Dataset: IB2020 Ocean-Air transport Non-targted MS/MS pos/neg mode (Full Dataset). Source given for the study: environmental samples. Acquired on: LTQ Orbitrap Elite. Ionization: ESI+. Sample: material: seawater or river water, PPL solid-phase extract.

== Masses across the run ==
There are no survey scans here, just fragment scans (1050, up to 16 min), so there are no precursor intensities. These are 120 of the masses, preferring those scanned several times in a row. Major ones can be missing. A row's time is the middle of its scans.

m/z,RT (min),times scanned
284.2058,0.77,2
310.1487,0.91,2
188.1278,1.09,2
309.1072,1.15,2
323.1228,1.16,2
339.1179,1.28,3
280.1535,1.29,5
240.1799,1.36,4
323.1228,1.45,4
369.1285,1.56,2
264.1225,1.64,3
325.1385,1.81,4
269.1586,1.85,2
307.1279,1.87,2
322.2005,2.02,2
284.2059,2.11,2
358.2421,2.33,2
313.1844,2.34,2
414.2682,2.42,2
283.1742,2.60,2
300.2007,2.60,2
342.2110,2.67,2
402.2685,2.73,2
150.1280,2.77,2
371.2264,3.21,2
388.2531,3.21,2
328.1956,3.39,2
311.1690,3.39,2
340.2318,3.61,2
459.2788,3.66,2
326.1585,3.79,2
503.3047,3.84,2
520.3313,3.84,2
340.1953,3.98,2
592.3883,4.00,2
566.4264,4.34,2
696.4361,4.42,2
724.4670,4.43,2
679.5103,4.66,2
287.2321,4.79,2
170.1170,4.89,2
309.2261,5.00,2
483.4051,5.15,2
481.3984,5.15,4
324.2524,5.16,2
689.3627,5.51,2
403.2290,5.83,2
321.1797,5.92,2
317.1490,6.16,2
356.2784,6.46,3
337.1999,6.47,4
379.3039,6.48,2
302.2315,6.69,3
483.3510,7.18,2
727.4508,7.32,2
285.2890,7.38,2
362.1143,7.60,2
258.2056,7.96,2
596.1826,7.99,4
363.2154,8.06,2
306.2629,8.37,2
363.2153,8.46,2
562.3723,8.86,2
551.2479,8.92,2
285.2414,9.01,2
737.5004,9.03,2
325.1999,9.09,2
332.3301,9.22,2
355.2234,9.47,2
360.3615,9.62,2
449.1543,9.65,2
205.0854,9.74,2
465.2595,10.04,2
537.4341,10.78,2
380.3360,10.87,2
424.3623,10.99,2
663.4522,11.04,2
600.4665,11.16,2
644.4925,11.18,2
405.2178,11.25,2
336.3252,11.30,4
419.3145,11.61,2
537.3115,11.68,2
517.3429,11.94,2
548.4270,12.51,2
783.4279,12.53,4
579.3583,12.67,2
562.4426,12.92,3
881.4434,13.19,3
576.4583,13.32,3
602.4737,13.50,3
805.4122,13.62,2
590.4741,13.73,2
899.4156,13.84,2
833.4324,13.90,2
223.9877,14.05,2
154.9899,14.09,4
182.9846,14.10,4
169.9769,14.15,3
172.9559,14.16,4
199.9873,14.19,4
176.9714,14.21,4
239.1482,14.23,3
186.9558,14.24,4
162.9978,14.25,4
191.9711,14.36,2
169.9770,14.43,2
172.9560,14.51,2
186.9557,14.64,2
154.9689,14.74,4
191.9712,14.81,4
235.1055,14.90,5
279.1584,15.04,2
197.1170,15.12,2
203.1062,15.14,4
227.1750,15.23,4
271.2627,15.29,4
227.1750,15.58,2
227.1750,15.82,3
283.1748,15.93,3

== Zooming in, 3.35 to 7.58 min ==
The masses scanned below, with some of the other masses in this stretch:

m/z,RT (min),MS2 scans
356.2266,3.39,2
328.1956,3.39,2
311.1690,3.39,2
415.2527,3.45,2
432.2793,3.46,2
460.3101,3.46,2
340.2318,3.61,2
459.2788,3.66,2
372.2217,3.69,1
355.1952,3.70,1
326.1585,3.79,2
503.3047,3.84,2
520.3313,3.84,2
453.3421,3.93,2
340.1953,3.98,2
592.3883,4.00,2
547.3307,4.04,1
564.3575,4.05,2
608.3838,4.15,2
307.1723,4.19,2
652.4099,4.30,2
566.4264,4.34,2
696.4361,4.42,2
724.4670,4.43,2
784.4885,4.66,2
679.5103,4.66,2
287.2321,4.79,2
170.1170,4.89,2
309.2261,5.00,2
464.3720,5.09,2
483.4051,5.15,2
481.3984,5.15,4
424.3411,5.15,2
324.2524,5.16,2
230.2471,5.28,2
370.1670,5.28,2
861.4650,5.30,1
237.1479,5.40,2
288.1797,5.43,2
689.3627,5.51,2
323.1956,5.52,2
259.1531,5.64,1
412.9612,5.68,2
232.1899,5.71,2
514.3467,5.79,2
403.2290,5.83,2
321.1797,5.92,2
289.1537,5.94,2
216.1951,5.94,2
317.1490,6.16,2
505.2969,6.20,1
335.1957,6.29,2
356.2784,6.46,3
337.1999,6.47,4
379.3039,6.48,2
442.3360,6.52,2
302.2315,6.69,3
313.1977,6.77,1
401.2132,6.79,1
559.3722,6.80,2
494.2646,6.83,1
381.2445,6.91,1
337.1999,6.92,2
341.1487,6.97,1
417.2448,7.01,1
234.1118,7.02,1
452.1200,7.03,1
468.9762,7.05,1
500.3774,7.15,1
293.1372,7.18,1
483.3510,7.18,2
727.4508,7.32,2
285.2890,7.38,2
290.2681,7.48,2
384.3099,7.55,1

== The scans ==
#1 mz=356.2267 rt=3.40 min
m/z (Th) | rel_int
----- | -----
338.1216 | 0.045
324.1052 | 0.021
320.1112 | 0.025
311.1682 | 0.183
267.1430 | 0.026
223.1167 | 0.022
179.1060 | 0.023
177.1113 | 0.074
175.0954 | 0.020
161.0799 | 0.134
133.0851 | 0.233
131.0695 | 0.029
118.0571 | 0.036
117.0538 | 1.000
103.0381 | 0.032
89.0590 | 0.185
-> C15H34NO8+; most likely C15H30O8 as [M+NH4]+. No structure assigned. Estimated probability 0.95.
Fragment ions: 311.1682 C13H27O8+ (loss of C2H7N); 177.1113 C8H17O4+; 161.0799 C7H13O4+; 133.0851 C6H13O3+; 117.0538 C5H9O3+; 89.0590 C4H9O2+

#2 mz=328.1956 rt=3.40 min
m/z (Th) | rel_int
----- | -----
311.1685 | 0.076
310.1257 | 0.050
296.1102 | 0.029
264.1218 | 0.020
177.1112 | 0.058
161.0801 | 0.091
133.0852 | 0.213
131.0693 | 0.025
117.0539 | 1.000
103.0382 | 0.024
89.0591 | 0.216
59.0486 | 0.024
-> Likely COC(=O)COCCOCCOCCOCCOCCO (C13H26O8, [M+NH4]+). Estimated probability 0.73. Likely class: Carboxylic acids and derivatives.
Fragment ions: 311.1685 C13H27O8+ (loss of NH3); 177.1112 C8H17O4+; 161.0801 C7H13O4+; 133.0852 C6H13O3+; 117.0539 C5H9O3+; 89.0591 C4H9O2+
Candidates for C13H26O8 [M+NH4]+, with the chance of each: COC(=O)COCCOCCOCCOCCOCCO (0.73); not listed (0.27)

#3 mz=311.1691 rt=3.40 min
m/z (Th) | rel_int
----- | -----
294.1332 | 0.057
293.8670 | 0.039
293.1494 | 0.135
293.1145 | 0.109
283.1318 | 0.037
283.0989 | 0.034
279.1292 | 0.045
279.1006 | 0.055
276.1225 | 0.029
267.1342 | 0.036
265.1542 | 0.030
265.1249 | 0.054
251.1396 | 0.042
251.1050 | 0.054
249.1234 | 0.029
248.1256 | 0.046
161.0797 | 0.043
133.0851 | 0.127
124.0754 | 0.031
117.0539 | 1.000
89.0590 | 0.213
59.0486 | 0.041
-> Comes out with scan 2, and the two masses fit one molecule, C13H26O8, as [M+NH4]+ there and [M+H]+ here. So this ion is probably C13H27O8+.
Fragment ions: 161.0797 C7H13O4+; 133.0851 C6H13O3+; 117.0539 C5H9O3+; 89.0590 C4H9O2+; 59.0486 C3H7O+
Candidates for C13H26O8 [M+H]+, with the chance of each: COC(=O)COCCOCCOCCOCCOCCO (0.38); not listed (0.62)

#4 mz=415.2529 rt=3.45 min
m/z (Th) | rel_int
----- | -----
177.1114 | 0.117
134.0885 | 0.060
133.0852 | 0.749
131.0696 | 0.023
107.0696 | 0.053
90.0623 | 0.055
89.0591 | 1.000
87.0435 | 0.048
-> Tentative: Nonaethylene glycol (C18H38O10, [M+H]+), OCCOCCOCCOCCOCCOCCOCCOCCOCCO, or a close isomer. Belongs to Organooxygen compounds.
Fragment ions: 177.1114 C8H17O4+; 133.0852 C6H13O3+; 131.0696 C6H11O3+; 107.0696 C4H11O3+; 89.0591 C4H9O2+; 87.0435 C4H7O2+

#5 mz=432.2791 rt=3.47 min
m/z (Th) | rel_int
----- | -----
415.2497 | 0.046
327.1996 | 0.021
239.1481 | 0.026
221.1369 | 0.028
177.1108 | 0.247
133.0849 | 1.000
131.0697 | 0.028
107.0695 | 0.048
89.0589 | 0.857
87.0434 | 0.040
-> Comes out with scan 4, and the two masses fit one molecule, C18H38O10, as [M+H]+ there and [M+NH4]+ here. Likely Nonaethylene glycol, OCCOCCOCCOCCOCCOCCOCCOCCOCCO (C18H38O10, [M+NH4]+). Estimated probability 0.88. Likely class: Organooxygen compounds.
Fragment ions: 177.1108 C8H17O4+; 133.0849 C6H13O3+; 107.0695 C4H11O3+; 89.0589 C4H9O2+; 87.0434 C4H7O2+
Candidates for C18H38O10 [M+NH4]+, with the chance of each: Nonaethylene glycol, OCCOCCOCCOCCOCCOCCOCCOCCOCCO (0.88); not listed (0.12)

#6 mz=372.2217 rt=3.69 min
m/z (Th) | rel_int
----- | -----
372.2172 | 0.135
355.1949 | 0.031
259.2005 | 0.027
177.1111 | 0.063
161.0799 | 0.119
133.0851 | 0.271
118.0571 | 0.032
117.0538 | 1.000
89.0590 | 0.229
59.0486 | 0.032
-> Likely COC(=O)COCCOCCOCCOCCOCCOCCO (C15H30O9, [M+NH4]+). Estimated probability 0.73. Likely class: Carboxylic acids and derivatives.
Fragment ions: 372.2172 precursor; 177.1111 C8H17O4+; 161.0799 C7H13O4+; 133.0851 C6H13O3+; 117.0538 C5H9O3+; 89.0590 C4H9O2+
Candidates for C15H30O9 [M+NH4]+, with the chance of each: COC(=O)COCCOCCOCCOCCOCCOCCO (0.73); O=C(O)CCOCCOCCOCCOCCOCCOCCO (0.05); not listed (0.22)

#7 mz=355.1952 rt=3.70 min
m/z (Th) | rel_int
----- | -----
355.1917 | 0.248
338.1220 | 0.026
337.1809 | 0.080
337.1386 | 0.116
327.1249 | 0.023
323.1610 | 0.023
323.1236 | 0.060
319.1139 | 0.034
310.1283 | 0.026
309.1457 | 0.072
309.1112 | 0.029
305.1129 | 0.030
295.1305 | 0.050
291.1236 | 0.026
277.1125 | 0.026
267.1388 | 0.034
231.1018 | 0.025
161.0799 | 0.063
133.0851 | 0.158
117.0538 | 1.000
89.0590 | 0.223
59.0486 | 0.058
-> Comes out with scan 6, and the two masses fit one molecule, C15H30O9, as [M+NH4]+ there and [M+H]+ here. The ion is then C15H31O9+.
Fragment ions: 355.1917 precursor; 161.0799 C7H13O4+; 133.0851 C6H13O3+; 117.0538 C5H9O3+; 89.0590 C4H9O2+; 59.0486 C3H7O+
Candidates for C15H30O9 [M+H]+, with the chance of each: COC(=O)COCCOCCOCCOCCOCCOCCO (0.38); O=C(O)CCOCCOCCOCCOCCOCCOCCO (0.13); not listed (0.49)

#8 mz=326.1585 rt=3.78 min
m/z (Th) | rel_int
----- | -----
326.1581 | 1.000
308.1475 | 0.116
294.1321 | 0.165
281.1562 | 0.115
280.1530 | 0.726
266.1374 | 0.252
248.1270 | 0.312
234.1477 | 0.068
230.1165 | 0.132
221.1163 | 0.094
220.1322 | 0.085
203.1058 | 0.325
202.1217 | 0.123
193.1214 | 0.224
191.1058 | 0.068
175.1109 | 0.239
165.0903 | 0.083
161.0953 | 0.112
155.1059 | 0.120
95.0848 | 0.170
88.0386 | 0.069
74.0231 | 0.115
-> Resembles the [M+H]+ spectrum of 3-Pyrrolidineacetic acid, 2-carboxy-4-[(1Z,3E,5R)-5-carboxy-1-methyl-1,3-hexadien-1-yl]-, (2S,3S,4S)- (CC(=CC=CC(C)C(=O)O)C1CNC(C(=O)O)C1CC(=O)O, m/z 312.1442); the precursor differs by +CH2. Ion C16H24NO6+, neutral C16H23NO6. Treat the relationship as a lead only.
Fragment ions: 326.1581 precursor; 308.1475 C16H22NO5+ (loss of H2O); 294.1321 C15H20NO5+ (loss of CH4O); 280.1530 C15H22NO4+ (loss of CH2O2); 266.1374 C14H20NO4+ (loss of C2H4O2); 248.1270 C14H18NO3+ (loss of C2H6O3); 234.1477 C14H20NO2+ (loss of C2H4O4); 230.1165 C14H16NO2+; 221.1163 C13H17O3+; 220.1322 C13H18NO2+; 203.1058 C13H15O2+; 202.1217 C13H16NO+; 193.1214 C12H17O2+; 191.1058 C12H15O2+; 175.1109 C12H15O+; 165.0903 C10H13O2+; 161.0953 C11H13O+; 155.1059 C9H15O2+; 95.0848 C7H11+; 88.0386 C3H6NO2+

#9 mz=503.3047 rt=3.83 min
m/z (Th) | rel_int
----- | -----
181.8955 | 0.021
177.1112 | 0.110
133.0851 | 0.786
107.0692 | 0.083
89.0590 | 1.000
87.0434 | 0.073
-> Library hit: undecaethylene glycol; C22H46O12; [M+H]+; OCCOCCOCCOCCOCCOCCOCCOCCOCCOCCOCCO. Stereochemistry is not determined.
Fragment ions: 177.1112 C8H17O4+; 133.0851 C6H13O3+; 107.0692 C4H11O3+; 89.0590 C4H9O2+; 87.0434 C4H7O2+

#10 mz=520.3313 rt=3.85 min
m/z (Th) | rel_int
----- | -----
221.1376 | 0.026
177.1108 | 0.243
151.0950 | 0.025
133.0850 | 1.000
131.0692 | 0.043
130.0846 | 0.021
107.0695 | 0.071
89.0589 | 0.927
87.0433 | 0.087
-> Comes out with scan 9, and together they fit one molecule, C22H46O12, as [M+H]+ there and [M+NH4]+ here. Putatively undecaethylene glycol (C22H46O12, [M+NH4]+): OCCOCCOCCOCCOCCOCCOCCOCCOCCOCCOCCO No standard was run, so an isomer is possible.
Fragment ions: 221.1376 C10H21O5+; 177.1108 C8H17O4+; 133.0850 C6H13O3+; 131.0692 C6H11O3+; 89.0589 C4H9O2+; 87.0433 C4H7O2+

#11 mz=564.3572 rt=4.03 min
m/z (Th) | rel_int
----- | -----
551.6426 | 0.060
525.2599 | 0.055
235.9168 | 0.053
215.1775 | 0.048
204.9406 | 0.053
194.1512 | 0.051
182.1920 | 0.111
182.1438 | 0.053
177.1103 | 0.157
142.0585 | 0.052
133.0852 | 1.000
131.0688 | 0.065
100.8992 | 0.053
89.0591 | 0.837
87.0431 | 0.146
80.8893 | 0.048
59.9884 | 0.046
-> dodecaethylene glycol, OCCOCCOCCOCCOCCOCCOCCOCCOCCOCCOCCOCCO; C24H50O13, [M+NH4]+. No standard was run. Estimated probability 0.94. Likely class: Organooxygen compounds.
Fragment ions: 215.1775 C16H23+; 177.1103 C8H17O4+; 133.0852 C6H13O3+; 131.0688 C6H11O3+; 89.0591 C4H9O2+; 87.0431 C4H7O2+
Candidates for C24H50O13 [M+NH4]+, with the chance of each: dodecaethylene glycol, OCCOCCOCCOCCOCCOCCOCCOCCOCCOCCOCCOCCO (0.94); not listed (0.06)

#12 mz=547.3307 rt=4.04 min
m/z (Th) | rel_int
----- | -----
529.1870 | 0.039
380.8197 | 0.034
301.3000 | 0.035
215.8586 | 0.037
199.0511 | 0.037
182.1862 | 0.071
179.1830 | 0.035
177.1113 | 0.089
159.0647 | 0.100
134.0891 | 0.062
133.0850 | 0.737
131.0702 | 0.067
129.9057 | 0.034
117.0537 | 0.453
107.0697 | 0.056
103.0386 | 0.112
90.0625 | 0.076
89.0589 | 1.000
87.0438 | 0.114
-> Elutes with scan 11, and the two masses fit one molecule, C24H50O13, as [M+NH4]+ there and [M+H]+ here. Likely dodecaethylene glycol, OCCOCCOCCOCCOCCOCCOCCOCCOCCOCCOCCOCCO (C24H50O13, [M+H]+). Estimated probability 0.80. Likely class: Organooxygen compounds.
Fragment ions: 177.1113 C8H17O4+; 159.0647 C7H11O4+; 133.0850 C6H13O3+; 131.0702 C6H11O3+; 117.0537 C5H9O3+; 107.0697 C4H11O3+; 103.0386 C4H7O3+; 89.0589 C4H9O2+; 87.0438 C4H7O2+
Candidates for C24H50O13 [M+H]+, with the chance of each: dodecaethylene glycol, OCCOCCOCCOCCOCCOCCOCCOCCOCCOCCOCCOCCO (0.80); not listed (0.20)

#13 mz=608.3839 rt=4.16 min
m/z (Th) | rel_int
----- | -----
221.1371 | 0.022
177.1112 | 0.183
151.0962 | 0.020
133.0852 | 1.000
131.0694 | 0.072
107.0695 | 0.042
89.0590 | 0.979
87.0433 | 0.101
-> Formula C26H54O14, ion [M+NH4]+. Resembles HO-PEG13-OH (OCCOCCOCCOCCOCCOCCOCCOCCOCCOCCOCCOCCOCCO) but not peak for peak; possibly an isomer.
Fragment ions: 221.1371 C10H21O5+; 177.1112 C8H17O4+; 133.0852 C6H13O3+; 89.0590 C4H9O2+; 87.0433 C4H7O2+

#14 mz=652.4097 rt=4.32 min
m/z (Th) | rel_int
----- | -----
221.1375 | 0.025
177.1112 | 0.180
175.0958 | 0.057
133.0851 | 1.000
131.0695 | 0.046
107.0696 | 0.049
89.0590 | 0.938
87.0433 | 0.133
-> C28H58O15, [M+NH4]+: HO-PEG14-OH or an isomer (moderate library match). OCCOCCOCCOCCOCCOCCOCCOCCOCCOCCOCCOCCOCCOCCO.
Fragment ions: 221.1375 C10H21O5+; 177.1112 C8H17O4+; 175.0958 C8H15O4+; 133.0851 C6H13O3+; 131.0695 C6H11O3+; 89.0590 C4H9O2+; 87.0433 C4H7O2+

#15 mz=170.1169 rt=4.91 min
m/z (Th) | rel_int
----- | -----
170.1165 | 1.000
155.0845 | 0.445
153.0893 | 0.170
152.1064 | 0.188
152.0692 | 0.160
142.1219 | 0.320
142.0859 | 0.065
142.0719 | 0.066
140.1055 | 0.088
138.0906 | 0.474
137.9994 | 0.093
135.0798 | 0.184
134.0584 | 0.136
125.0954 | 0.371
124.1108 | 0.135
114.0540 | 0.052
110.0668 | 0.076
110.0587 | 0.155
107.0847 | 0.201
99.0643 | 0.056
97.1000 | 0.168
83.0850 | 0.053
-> Composition C9H16NO2+; not identified further. May be an in-source fragment. Estimated probability 1.00.
Fragment ions: 170.1165 precursor; 153.0893 C9H13O2+ (loss of NH3); 152.1064 C9H14NO+ (loss of H2O); 142.1219 C8H16NO+ (loss of CO); 142.0859 C7H12NO2+ (loss of C2H4); 140.1055 C8H14NO+ (loss of CH2O); 138.0906 C8H12NO+ (loss of CH4O); 135.0798 C9H11O+ (loss of H2O + NH3); 125.0954 C8H13O+ (loss of CH3NO); 124.1108 C8H14N+ (loss of CH2O2); 114.0540 C5H8NO2+ (loss of C4H8); 110.0587 C6H8NO+ (loss of C3H8O); 107.0847 C8H11+ (loss of CH5NO2); 97.1000 C7H13+ (loss of C2H3NO2); 83.0850 C6H11+ (loss of C3H5NO2)

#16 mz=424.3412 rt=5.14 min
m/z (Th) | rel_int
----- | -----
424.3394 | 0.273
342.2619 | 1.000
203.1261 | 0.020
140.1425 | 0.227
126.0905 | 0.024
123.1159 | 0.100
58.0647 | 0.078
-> Composition C25H46NO4+; not identified further. Estimated probability 0.99. Likely class: Fatty Acyls.
Fragment ions: 424.3394 precursor; 342.2619 C19H36NO4+ (loss of C6H10); 140.1425 C9H18N+; 123.1159 C9H15+; 58.0647 C3H8N+

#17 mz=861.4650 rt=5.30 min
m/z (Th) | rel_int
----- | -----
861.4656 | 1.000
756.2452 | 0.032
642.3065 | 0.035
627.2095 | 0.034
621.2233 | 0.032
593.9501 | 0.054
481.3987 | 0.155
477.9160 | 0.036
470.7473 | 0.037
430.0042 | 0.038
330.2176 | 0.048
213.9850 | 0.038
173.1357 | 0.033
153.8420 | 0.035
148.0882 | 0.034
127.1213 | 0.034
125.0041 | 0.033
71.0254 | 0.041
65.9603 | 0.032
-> Best ion formula, uncertain: C37H74NaO20+. This ion alone may not settle the call.

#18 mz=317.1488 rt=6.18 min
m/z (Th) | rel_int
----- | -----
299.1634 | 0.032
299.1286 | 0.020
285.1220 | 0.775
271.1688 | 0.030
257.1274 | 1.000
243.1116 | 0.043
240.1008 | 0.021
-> C17H21N2O4+; most likely C17H20N2O4 as [M+H]+. No structure assigned. Estimated probability 0.95.
Fragment ions: 285.1220 C16H17N2O3+ (loss of CH4O); 257.1274 C15H17N2O2+ (loss of C2H4O2); 243.1116 C14H15N2O2+ (loss of C3H6O2)
Candidates for C17H20N2O4 [M+H]+, with the chance of each: C=CC1=C(C)C(=CC2=C(C)C(CCC(=O)OC)C(=O)N2)NC1=O (in silico) (0.14); CCC1=C(C=C2NC(=O)C(C=CC(=O)OC)=C2C)NC(=O)C1C (in silico) (0.04); not listed (0.82)

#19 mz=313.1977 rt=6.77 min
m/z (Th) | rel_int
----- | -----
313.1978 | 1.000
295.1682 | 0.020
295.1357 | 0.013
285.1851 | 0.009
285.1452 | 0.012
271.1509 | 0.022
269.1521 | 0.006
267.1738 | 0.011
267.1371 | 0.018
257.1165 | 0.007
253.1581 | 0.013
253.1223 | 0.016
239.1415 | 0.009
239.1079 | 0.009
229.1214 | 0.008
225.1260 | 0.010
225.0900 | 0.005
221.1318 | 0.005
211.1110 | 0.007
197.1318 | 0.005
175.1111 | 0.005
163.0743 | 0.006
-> Composition C15H30NaO5+; not identified further. This ion alone may not settle the call.

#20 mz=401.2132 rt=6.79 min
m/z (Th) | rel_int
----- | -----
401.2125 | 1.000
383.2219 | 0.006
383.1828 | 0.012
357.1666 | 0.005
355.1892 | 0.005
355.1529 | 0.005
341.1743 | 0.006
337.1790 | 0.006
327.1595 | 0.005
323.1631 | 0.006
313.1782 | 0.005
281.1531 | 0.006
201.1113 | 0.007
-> Composition C18H34NaO8+; not identified further. This ion alone may not settle the call.

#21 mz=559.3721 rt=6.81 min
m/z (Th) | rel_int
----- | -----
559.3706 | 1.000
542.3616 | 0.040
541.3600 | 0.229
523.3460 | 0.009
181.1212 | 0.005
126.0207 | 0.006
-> Best ion formula, uncertain: C32H51N2O6+. Estimated probability 0.57.
Fragment ions: 559.3706 precursor; 541.3600 C32H49N2O5+ (loss of H2O)
Candidates for C32H50N2O6 [M+H]+, with the chance of each: CC1CC(C)CC(C)C(O)C(C#N)=CC=CCC(C2CCCC2C(=O)N2CCOCC2)OC(=O)CC(O)C(C)C1 (0.12); CC1(C)CC(C(CC(=O)O)NC(=O)CON=C2C=C3CCC4C(CCC5(C)C4CCC5(C)O)C3(C)CC2)CCO1 (0.04); not listed (0.84)

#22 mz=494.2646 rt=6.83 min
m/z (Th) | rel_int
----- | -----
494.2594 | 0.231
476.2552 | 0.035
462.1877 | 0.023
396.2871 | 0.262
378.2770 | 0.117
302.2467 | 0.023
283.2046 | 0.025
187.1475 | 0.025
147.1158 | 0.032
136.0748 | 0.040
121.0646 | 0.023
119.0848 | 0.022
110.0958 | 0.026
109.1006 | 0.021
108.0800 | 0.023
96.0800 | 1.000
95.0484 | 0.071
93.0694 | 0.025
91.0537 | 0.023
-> Neutral losses: H3PO4 to 396.2871. Fragments with one fitting formula: 96.0800 C6H10N+, 95.0484 C6H7O+. Formula: undetermined. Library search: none.

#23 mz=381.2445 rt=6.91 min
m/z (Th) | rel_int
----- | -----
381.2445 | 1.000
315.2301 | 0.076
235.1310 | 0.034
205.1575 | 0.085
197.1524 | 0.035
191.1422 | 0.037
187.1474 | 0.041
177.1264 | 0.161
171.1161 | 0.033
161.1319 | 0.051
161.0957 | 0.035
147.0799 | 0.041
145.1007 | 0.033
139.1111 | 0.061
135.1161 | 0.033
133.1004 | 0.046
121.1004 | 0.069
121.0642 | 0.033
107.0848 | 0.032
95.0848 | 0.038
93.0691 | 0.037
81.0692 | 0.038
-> Fragments with one fitting formula: 171.1161 C13H15+, 139.1111 C9H15O+, 135.1161 C10H15+, 133.1004 C10H13+, 121.1004 C9H13+, 121.0642 C8H9O+, 107.0848 C8H11+, 95.0848 C7H11+, 93.0691 C7H9+, 81.0692 C6H9+. Ranked ion formulas (unconfirmed): C22H37O3S+, score 0.33. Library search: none.

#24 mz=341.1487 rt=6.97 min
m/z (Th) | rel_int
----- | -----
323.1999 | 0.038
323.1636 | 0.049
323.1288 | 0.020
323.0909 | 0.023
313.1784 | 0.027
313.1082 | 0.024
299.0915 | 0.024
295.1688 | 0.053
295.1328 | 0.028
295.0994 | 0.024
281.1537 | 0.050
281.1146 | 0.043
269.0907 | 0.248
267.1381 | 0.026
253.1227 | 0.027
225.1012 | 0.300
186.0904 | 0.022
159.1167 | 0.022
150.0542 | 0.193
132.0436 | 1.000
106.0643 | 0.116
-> Composition C19H21N2O4+; not identified further. Estimated probability 0.99.
Fragment ions: 281.1146 C18H17O3+ (loss of CH4N2O); 269.0907 C15H13N2O3+ (loss of C4H8O); 225.1012 C14H13N2O+; 150.0542 C8H8NO2+; 132.0436 C8H6NO+; 106.0643 C7H8N+

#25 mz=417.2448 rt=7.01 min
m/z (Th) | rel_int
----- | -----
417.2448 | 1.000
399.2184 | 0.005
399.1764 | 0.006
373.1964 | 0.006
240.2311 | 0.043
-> Composition C19H38NaO8+; not identified further. This scan alone may not settle the call.

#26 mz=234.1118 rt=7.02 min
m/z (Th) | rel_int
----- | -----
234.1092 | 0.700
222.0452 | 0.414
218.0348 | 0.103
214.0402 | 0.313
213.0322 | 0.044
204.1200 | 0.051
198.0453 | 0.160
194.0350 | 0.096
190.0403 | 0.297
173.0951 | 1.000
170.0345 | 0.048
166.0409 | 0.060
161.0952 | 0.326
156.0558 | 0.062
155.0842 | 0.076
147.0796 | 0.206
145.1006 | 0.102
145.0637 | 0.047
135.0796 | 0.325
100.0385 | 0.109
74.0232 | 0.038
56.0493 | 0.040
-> C13H16NO3+; most likely C13H15NO3 as [M+H]+. No structure assigned. Estimated probability 0.87.
Fragment ions: 234.1092 precursor; 173.0951 C12H13O+ (loss of CH3NO2); 161.0952 C11H13O+ (loss of C2H3NO2); 155.0842 C12H11+ (loss of CH5NO3); 147.0796 C10H11O+ (loss of C3H5NO2); 145.1006 C11H13+ (loss of C2H3NO3); 145.0637 C10H9O+ (loss of C3H7NO2); 135.0796 C9H11O+ (loss of C4H5NO2); 100.0385 C4H6NO2+; 56.0493 C3H6N+

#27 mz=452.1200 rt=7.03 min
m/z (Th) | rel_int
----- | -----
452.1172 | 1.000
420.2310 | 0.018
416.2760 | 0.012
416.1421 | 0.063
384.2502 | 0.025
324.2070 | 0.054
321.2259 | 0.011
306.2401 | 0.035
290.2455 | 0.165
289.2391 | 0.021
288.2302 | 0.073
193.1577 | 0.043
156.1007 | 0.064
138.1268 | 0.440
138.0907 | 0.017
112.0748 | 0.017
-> Neutral losses: HCl to 416.1421. Fragments with one fitting formula: 156.1007 C8H14NO2+, 138.1268 C9H16N+. Formula: undetermined. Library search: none.

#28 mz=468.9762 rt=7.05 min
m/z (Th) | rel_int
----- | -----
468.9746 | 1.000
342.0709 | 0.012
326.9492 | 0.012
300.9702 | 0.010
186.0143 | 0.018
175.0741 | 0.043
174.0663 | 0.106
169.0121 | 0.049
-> Ranked ion formulas (unconfirmed): C15H11NaO14P+, score 0.35. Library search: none.

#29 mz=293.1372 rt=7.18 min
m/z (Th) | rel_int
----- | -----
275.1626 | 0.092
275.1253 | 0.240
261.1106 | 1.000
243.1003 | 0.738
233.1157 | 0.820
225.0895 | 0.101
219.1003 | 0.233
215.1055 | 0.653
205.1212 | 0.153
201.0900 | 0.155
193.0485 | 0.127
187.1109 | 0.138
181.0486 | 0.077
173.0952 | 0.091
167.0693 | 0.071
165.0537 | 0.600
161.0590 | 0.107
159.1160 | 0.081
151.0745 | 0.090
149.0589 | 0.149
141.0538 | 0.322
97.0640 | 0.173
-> Composition C16H21O5+; not identified further. Estimated probability 1.00.
Fragment ions: 275.1253 C16H19O4+ (loss of H2O); 261.1106 C15H17O4+ (loss of CH4O); 243.1003 C15H15O3+; 233.1157 C14H17O3+ (loss of C2H4O2); 225.0895 C15H13O2+; 219.1003 C13H15O3+ (loss of C3H6O2); 215.1055 C14H15O2+ (loss of C2H6O3); 205.1212 C13H17O2+ (loss of C3H4O3); 201.0900 C13H13O2+ (loss of C3H8O3); 193.0485 C10H9O4+; 187.1109 C13H15O+; 181.0486 C9H9O4+; 173.0952 C12H13O+; 167.0693 C9H11O3+; 165.0537 C9H9O3+; 161.0590 C10H9O2+; 159.1160 C12H15+; 151.0745 C9H11O2+; 149.0589 C9H9O2+; 141.0538 C7H9O3+; 97.0640 C6H9O+

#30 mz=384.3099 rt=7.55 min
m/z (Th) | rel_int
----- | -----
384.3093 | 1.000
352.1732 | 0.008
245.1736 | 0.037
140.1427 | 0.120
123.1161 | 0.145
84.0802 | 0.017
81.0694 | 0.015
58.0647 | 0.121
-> Composition C22H42NO4+; not identified further. Estimated probability 1.00. Likely class: Fatty Acyls.
Fragment ions: 384.3093 precursor; 245.1736 C13H25O4+; 140.1427 C9H18N+; 123.1161 C9H15+; 84.0802 C5H10N+; 81.0694 C6H9+; 58.0647 C3H8N+

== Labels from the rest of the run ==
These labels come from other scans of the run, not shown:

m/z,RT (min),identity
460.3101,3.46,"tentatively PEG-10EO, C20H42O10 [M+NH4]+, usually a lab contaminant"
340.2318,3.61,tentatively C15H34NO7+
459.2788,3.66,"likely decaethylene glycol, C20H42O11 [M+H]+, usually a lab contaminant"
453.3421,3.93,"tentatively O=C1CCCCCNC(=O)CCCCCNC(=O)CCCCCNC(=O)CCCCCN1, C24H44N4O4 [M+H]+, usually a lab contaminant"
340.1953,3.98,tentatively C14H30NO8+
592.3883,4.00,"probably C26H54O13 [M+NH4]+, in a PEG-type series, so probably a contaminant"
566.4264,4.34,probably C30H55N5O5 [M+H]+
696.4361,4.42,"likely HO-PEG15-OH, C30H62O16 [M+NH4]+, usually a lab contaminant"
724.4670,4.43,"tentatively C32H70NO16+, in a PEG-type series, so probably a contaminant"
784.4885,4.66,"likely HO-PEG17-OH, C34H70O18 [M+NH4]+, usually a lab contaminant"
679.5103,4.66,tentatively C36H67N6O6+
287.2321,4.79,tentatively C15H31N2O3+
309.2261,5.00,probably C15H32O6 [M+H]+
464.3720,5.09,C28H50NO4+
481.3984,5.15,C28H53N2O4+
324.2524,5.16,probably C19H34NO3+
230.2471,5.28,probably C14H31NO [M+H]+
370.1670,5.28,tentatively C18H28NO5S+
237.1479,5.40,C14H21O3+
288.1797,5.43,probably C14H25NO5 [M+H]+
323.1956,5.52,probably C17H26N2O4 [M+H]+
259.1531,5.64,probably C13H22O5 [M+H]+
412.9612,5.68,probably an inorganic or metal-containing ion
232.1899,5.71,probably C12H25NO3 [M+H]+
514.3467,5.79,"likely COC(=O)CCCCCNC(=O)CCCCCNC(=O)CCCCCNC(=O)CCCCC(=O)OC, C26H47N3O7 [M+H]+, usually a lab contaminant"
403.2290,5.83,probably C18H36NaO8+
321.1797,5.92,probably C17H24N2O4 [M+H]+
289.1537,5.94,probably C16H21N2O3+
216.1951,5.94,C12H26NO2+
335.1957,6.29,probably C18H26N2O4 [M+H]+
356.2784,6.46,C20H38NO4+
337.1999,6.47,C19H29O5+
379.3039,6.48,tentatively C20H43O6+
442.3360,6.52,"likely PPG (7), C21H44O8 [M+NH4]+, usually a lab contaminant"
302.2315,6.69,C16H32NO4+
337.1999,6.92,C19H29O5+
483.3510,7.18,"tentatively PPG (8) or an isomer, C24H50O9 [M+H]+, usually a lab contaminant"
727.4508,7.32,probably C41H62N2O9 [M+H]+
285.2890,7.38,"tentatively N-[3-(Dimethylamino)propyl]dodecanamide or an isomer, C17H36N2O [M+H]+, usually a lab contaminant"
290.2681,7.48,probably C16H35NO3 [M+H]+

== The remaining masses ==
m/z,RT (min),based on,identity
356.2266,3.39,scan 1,"probably C15H30O8 [M+NH4]+, in a PEG-type series, so probably a contaminant"
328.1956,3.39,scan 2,"likely COC(=O)COCCOCCOCCOCCOCCO, C13H26O8 [M+NH4]+, usually a lab contaminant"
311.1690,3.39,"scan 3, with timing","probably [M+H]+ of the molecule that gives 328.1956 (likely COC(=O)COCCOCCOCCOCCOCCO), usually a lab contaminant"
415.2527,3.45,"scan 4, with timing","probably [M+H]+ of the molecule that gives 432.2793 (likely Nonaethylene glycol), usually a lab contaminant"
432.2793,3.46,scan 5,"likely Nonaethylene glycol, C18H38O10 [M+NH4]+, usually a lab contaminant"
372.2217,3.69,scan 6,"likely COC(=O)COCCOCCOCCOCCOCCOCCO, C15H30O9 [M+NH4]+, usually a lab contaminant"
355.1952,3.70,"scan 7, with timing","probably [M+H]+ of the molecule that gives 372.2217 (likely COC(=O)COCCOCCOCCOCCOCCOCCO), usually a lab contaminant"
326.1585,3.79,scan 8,probably C16H23NO6 [M+H]+
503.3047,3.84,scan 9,"putatively undecaethylene glycol, C22H46O12 [M+H]+, usually a lab contaminant"
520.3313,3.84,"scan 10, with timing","probably [M+NH4]+ of the molecule that gives 503.3047 (putatively undecaethylene glycol), usually a lab contaminant"
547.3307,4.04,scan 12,"likely dodecaethylene glycol, C24H50O13 [M+H]+, usually a lab contaminant"
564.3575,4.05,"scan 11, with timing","probably [M+NH4]+ of the molecule that gives 547.3307 (likely dodecaethylene glycol), usually a lab contaminant"
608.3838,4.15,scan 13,"tentatively HO-PEG13-OH or an isomer, C26H54O14 [M+NH4]+, usually a lab contaminant"
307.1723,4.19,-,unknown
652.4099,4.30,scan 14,"tentatively HO-PEG14-OH or an isomer, C28H58O15 [M+NH4]+, usually a lab contaminant"
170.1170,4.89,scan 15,C9H16NO2+
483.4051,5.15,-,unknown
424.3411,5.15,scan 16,C25H46NO4+
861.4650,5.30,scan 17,tentatively C37H74NaO20+
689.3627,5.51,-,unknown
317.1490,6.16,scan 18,probably C17H20N2O4 [M+H]+
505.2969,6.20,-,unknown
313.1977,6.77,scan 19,probably C15H30NaO5+
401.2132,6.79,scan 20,probably C18H34NaO8+
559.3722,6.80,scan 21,tentatively C32H51N2O6+
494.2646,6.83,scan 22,unknown
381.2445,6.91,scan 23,unknown
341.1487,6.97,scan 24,C19H21N2O4+
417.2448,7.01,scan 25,probably C19H38NaO8+
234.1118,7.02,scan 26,probably C13H15NO3 [M+H]+
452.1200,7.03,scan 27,unknown
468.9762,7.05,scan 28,unknown
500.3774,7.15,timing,"probably [M+NH4]+ of the molecule that gives 483.3510 (tentatively PPG (8) or an isomer), usually a lab contaminant"
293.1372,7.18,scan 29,C16H21O5+
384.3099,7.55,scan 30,C22H42NO4+

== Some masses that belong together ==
- At 3.39 min, 2 masses probably come from one molecule, likely COC(=O)COCCOCCOCCOCCOCCO (C13H26O8), usually a lab contaminant: 328.1956 [M+NH4]+ and 311.1690 [M+H]+.
- At 3.46 min, 2 masses probably come from one molecule, likely Nonaethylene glycol (C18H38O10), usually a lab contaminant: 432.2793 [M+NH4]+ and 415.2527 [M+H]+.
- At 3.69 min, 2 masses probably come from one molecule, likely COC(=O)COCCOCCOCCOCCOCCOCCO (C15H30O9), usually a lab contaminant: 372.2217 [M+NH4]+ and 355.1952 [M+H]+.
- At 3.84 min, 2 masses probably come from one molecule, putatively undecaethylene glycol (C22H46O12), usually a lab contaminant: 503.3047 [M+H]+ and 520.3313 [M+NH4]+.
- At 4.04 min, 2 masses probably come from one molecule, likely dodecaethylene glycol (C24H50O13), usually a lab contaminant: 547.3307 [M+H]+ and 564.3575 [M+NH4]+.
- At 7.18 min, 2 masses probably come from one molecule, tentatively PPG (8) or an isomer (C24H50O9), usually a lab contaminant: 483.3510 [M+H]+ and 500.3774 [M+NH4]+.